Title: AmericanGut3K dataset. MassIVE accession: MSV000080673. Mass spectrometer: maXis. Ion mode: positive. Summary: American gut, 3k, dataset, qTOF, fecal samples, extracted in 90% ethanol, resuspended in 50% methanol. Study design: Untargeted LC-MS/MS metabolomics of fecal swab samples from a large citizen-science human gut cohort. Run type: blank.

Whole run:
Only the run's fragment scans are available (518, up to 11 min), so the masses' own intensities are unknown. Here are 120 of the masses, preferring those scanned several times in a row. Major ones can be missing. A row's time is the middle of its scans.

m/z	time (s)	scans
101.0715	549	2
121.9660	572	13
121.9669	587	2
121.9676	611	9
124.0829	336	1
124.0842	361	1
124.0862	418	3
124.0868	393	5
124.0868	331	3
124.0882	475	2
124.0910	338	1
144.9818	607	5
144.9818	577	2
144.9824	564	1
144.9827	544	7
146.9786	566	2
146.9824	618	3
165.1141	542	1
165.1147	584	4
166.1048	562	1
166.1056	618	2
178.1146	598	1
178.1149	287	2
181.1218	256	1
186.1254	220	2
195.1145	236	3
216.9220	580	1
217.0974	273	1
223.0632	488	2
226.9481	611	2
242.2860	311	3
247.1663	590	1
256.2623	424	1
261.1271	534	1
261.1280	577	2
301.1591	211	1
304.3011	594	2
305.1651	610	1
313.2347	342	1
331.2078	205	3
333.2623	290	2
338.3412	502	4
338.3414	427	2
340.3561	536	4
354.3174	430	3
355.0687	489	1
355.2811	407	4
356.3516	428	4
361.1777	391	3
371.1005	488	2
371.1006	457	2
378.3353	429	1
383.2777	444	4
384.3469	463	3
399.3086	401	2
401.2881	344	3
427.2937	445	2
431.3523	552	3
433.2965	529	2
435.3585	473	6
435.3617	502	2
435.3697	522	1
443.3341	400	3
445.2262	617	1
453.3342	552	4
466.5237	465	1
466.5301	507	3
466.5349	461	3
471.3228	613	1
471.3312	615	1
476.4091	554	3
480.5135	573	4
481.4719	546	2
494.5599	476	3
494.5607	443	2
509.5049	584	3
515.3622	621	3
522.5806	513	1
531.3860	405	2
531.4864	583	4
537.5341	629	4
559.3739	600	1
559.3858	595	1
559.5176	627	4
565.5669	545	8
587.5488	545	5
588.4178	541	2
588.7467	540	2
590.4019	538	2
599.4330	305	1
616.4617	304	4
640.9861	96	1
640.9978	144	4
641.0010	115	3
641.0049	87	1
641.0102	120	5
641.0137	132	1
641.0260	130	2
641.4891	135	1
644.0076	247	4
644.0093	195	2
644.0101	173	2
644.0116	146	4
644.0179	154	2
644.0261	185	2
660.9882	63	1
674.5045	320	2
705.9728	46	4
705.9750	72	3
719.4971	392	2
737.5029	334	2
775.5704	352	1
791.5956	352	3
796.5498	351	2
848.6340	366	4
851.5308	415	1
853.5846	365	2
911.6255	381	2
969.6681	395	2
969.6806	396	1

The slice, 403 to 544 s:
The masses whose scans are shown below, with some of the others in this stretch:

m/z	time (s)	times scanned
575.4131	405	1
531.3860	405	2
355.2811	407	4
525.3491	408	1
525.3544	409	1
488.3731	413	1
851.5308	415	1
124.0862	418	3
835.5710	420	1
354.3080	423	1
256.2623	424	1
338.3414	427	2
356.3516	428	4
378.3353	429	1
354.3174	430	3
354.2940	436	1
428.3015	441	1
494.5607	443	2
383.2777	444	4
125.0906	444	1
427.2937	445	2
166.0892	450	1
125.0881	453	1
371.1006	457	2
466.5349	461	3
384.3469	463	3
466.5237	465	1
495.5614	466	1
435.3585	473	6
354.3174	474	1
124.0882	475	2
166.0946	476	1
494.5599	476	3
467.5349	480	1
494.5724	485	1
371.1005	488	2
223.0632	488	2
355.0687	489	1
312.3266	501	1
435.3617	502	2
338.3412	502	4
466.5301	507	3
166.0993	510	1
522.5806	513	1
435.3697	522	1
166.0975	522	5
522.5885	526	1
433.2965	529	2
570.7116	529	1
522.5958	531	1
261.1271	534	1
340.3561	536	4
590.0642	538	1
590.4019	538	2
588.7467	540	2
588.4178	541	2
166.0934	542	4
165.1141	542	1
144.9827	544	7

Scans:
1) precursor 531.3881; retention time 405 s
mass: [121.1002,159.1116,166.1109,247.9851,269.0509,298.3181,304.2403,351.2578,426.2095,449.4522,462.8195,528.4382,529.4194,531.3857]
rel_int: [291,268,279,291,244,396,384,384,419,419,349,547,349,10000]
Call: Tentative composition C27H56NaO8+. This ion alone may not settle the call.

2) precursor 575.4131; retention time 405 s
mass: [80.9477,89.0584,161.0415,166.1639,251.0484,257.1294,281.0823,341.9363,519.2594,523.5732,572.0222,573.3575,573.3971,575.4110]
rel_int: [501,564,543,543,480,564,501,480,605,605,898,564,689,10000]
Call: Ion formula C29H60NaO9+; adduct and structure open. This ion alone may not settle the call.

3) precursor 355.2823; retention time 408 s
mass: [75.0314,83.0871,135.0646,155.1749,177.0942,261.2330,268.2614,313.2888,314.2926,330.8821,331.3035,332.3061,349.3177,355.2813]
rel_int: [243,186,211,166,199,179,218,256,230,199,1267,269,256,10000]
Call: Tentative composition C21H39O4+. A better scan would help confirm this.

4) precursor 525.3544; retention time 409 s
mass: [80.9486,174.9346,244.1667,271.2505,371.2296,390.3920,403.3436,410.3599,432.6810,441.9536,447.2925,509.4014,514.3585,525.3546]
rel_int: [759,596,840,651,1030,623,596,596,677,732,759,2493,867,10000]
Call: Tentative composition C33H49O5+. A better scan would help confirm this.

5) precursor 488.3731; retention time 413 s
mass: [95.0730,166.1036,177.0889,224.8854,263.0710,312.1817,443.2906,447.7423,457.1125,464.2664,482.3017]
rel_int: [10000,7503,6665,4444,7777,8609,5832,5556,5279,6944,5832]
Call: Tentative composition C30H50NO4+.

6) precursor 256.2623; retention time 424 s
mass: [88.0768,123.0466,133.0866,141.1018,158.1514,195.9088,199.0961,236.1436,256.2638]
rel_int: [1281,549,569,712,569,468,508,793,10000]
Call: Ion formula C16H34NO+; adduct and structure open. A better scan would help confirm this.

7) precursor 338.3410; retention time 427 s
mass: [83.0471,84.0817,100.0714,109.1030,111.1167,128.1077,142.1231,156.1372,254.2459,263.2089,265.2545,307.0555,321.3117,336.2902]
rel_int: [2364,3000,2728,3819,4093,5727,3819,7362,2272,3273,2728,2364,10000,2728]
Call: Low-mass fragments fit 142.1231 C8H16NO+, 128.1077 C7H14NO+, 111.1167 C8H15+.

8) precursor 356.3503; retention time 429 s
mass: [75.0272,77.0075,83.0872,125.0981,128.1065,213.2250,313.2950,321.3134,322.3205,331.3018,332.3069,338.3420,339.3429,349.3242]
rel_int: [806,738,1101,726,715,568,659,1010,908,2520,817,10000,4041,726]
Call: Likely formula C22H45NO2 ([M+H]+, ion C22H46NO2+).
Fragment ions:
128.1065 C7H14NO+
321.3134 C22H41O+
338.3420 C22H44NO+

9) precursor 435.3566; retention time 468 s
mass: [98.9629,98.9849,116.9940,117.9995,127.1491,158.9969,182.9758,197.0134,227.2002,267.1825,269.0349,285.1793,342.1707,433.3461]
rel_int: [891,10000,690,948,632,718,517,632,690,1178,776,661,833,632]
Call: Tentative composition C24H48N2NaO3+.
Fragment ions:
227.2002 C14H27O2+
Possible structures for C24H48N2O3 [M+Na]+ (probability):
2-amino-6-(octadecanoylamino)hexanoic acid, CCCCCCCCCCCCCCCCCC(=O)NCCCCC(N)C(=O)O (0.46)
not listed (0.54)

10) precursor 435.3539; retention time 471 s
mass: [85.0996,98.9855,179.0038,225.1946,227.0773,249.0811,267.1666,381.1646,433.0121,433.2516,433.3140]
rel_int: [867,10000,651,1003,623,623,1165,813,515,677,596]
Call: Tentative composition C24H48N2NaO3+. A better scan would help confirm this.

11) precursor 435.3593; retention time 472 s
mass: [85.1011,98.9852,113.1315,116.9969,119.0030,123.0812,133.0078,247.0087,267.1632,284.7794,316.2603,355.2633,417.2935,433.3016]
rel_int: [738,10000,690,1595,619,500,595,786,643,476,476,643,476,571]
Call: Tentative composition C24H52O4P+. A better scan would help confirm this.

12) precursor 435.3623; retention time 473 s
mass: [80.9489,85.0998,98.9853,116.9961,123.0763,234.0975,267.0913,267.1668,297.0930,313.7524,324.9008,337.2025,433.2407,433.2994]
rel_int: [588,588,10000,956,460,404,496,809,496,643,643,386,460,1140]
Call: Ion formula C24H52O4P+; adduct and structure open. A better scan would help confirm this.

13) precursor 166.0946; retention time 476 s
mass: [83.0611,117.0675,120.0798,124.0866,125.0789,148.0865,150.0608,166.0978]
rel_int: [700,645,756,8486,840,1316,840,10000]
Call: Likely formula C8H11N3O ([M+H]+, ion C8H12N3O+).
Fragment ions:
83.0611 C4H7N2+
124.0866 C6H10N3+
148.0865 C8H10N3+
166.0978 C8H12N3O+ (precursor)
Possible structures for C8H11N3O [M+H]+ (probability):
CC(=O)Nc1ccc(C)c(N)n1 (in silico) (0.08)
CC(=O)Nc1cc(C)cc(N)n1 (in silico) (0.04)
CC(=O)Nc1nc(N)ccc1C (in silico) (0.03)
not listed (0.85)

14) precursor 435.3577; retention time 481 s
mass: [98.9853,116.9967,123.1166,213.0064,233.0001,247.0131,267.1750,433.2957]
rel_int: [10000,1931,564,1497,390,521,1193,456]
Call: Ion formula C24H52O4P+; adduct and structure open. A better scan would help confirm this.

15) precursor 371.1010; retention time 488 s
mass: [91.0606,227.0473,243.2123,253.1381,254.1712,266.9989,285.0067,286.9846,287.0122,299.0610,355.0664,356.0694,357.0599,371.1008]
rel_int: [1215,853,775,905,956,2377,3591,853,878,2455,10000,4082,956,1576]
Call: Reads as siloxane background ion.

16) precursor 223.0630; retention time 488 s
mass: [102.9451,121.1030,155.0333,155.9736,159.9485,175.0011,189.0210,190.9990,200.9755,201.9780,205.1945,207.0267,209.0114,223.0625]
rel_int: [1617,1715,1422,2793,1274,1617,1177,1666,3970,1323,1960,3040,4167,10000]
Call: Tentative composition C9H19S3+. A better scan would help confirm this. Some main peaks are unassigned, so the spectrum may be mixed.

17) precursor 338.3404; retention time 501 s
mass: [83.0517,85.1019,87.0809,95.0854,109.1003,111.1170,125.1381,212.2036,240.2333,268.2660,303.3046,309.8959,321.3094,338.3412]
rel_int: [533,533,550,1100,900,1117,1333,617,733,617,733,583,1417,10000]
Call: Ion formula C22H44NO+; adduct and structure open. A better scan would help confirm this.

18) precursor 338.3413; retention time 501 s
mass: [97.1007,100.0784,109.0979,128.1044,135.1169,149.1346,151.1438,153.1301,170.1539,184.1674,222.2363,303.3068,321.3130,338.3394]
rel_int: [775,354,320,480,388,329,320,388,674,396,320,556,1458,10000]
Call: Probably FA 22:1 amide, C22H43NO, as [M+H]+.

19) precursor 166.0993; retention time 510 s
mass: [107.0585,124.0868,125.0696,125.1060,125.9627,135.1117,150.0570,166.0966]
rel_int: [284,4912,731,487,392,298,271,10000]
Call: Likely formula C8H11N3O ([M+H]+, ion C8H12N3O+).
Fragment ions:
124.0868 C6H10N3+
125.0696 C6H9N2O+
166.0966 C8H12N3O+ (precursor)
Possible structures for C8H11N3O [M+H]+ (probability):
N-(2,4-diaminophenyl)acetamide, CC(=O)Nc1ccc(N)cc1N (0.06)
CC(=O)Nc1ccc(C)c(N)n1 (in silico) (0.05)
CC(=O)Nc1nc(N)ccc1C (in silico) (0.04)
CC(=O)Nc1cc(C)cc(N)n1 (in silico) (0.04)
not listed (0.81)

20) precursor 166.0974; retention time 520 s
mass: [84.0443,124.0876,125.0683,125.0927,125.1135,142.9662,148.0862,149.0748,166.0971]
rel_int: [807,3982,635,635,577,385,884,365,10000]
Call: Likely formula C8H11N3O ([M+H]+, ion C8H12N3O+).

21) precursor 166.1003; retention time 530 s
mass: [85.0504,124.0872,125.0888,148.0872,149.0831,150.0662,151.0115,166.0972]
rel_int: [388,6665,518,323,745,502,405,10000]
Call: Likely formula C8H11N3O ([M+H]+, ion C8H12N3O+).
Fragment ions:
124.0872 C6H10N3+
148.0872 C8H10N3+
150.0662 C7H8N3O+
166.0972 C8H12N3O+ (precursor)
Possible structures for C8H11N3O [M+H]+ (probability):
CC(=O)Nc1ccc(C)c(N)n1 (in silico) (0.08)
N-(2,4-diaminophenyl)acetamide, CC(=O)Nc1ccc(N)cc1N (0.08)
CC(=O)Nc1nc(N)ccc1C (in silico) (0.04)
CC(=O)Nc1cc(C)cc(N)n1 (in silico) (0.04)
not listed (0.76)

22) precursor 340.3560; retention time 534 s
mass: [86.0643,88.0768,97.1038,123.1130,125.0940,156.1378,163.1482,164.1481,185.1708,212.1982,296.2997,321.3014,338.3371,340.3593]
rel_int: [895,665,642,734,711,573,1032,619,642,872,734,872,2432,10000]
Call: Unassigned.

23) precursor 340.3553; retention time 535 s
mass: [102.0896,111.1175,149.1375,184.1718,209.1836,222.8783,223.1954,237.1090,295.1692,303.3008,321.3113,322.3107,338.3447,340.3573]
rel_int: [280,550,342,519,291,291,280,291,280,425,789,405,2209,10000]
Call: Tentative composition C22H46NO+. A better scan would help confirm this.

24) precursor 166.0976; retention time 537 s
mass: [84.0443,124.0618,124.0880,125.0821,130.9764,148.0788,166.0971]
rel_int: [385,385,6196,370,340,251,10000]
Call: Likely formula C8H11N3O ([M+H]+, ion C8H12N3O+).

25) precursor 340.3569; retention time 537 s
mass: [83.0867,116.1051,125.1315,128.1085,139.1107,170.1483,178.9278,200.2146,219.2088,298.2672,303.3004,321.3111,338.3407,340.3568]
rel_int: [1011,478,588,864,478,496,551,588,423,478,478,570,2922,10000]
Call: Tentative composition C22H46NO+.

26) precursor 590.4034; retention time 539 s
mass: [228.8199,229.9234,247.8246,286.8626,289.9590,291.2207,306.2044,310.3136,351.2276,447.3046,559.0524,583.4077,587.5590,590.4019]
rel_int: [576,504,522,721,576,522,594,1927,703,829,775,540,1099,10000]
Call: Tentative composition C32H57NNaO7+. This ion alone may not settle the call.

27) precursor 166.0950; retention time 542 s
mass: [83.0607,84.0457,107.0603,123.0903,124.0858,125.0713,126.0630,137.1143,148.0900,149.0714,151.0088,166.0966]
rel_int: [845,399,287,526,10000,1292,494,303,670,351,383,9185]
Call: Likely formula C8H11N3O ([M+H]+, ion C8H12N3O+).
Fragment ions:
83.0607 C4H7N2+
124.0858 C6H10N3+
125.0713 C6H9N2O+
166.0966 C8H12N3O+ (precursor)
Possible structures for C8H11N3O [M+H]+ (probability):
CC(=O)Nc1ccc(C)c(N)n1 (in silico) (0.08)
CC(=O)Nc1cc(C)cc(N)n1 (in silico) (0.04)
CC(=O)Nc1nc(N)ccc1C (in silico) (0.03)
not listed (0.85)

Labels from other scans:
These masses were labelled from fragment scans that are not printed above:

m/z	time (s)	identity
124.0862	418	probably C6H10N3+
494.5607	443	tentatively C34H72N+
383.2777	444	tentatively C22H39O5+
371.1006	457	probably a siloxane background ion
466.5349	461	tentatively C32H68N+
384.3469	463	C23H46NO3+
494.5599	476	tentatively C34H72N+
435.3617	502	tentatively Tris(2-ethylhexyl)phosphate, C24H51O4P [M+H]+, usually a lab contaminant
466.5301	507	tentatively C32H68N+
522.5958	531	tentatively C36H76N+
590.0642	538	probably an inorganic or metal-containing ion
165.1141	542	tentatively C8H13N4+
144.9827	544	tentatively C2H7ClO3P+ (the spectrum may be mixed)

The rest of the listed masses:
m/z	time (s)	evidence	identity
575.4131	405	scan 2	probably C29H60NaO9+
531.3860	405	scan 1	tentatively C27H56NaO8+
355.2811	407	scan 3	tentatively C21H39O4+
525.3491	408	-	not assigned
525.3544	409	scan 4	tentatively C33H49O5+
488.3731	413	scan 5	tentatively C30H50NO4+
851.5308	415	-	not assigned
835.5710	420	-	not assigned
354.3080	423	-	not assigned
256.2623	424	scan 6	probably C16H34NO+
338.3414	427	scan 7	not assigned
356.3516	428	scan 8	probably C22H45NO2 [M+H]+
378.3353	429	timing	probably [M+Na]+ of the molecule that gives 356.3516 (C22H45NO2)
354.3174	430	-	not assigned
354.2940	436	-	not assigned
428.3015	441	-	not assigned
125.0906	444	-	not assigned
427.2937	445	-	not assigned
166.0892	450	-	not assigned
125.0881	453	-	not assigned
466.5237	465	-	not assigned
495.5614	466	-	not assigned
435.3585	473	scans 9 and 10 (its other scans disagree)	tentatively C24H48N2NaO3+
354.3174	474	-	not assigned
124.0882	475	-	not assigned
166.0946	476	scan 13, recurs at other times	probably C8H11N3O [M+H]+ (perhaps background, or a peak's tail)
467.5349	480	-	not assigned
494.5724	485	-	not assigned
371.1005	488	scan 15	probably a siloxane background ion
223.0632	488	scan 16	tentatively C9H19S3+ (the spectrum may be mixed)
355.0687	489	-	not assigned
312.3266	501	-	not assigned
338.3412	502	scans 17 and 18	likely FA 22:1 amide, C22H43NO [M+H]+, usually a lab contaminant
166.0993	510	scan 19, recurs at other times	probably C8H11N3O [M+H]+ (perhaps background, or a peak's tail)
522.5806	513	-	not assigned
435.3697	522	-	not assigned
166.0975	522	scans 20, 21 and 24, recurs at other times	probably C8H11N3O [M+H]+ (perhaps background, or a peak's tail)
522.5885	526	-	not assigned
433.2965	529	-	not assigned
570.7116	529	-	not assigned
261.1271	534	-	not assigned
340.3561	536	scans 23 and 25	tentatively C22H46NO+
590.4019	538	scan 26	tentatively C32H57NNaO7+
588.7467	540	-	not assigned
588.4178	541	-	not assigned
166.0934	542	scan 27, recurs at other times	probably C8H11N3O [M+H]+ (perhaps background, or a peak's tail)

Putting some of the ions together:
- At 428 s, 2 masses probably come from one molecule, C22H45NO2: 356.3516 [M+H]+ and 378.3353 [M+Na]+.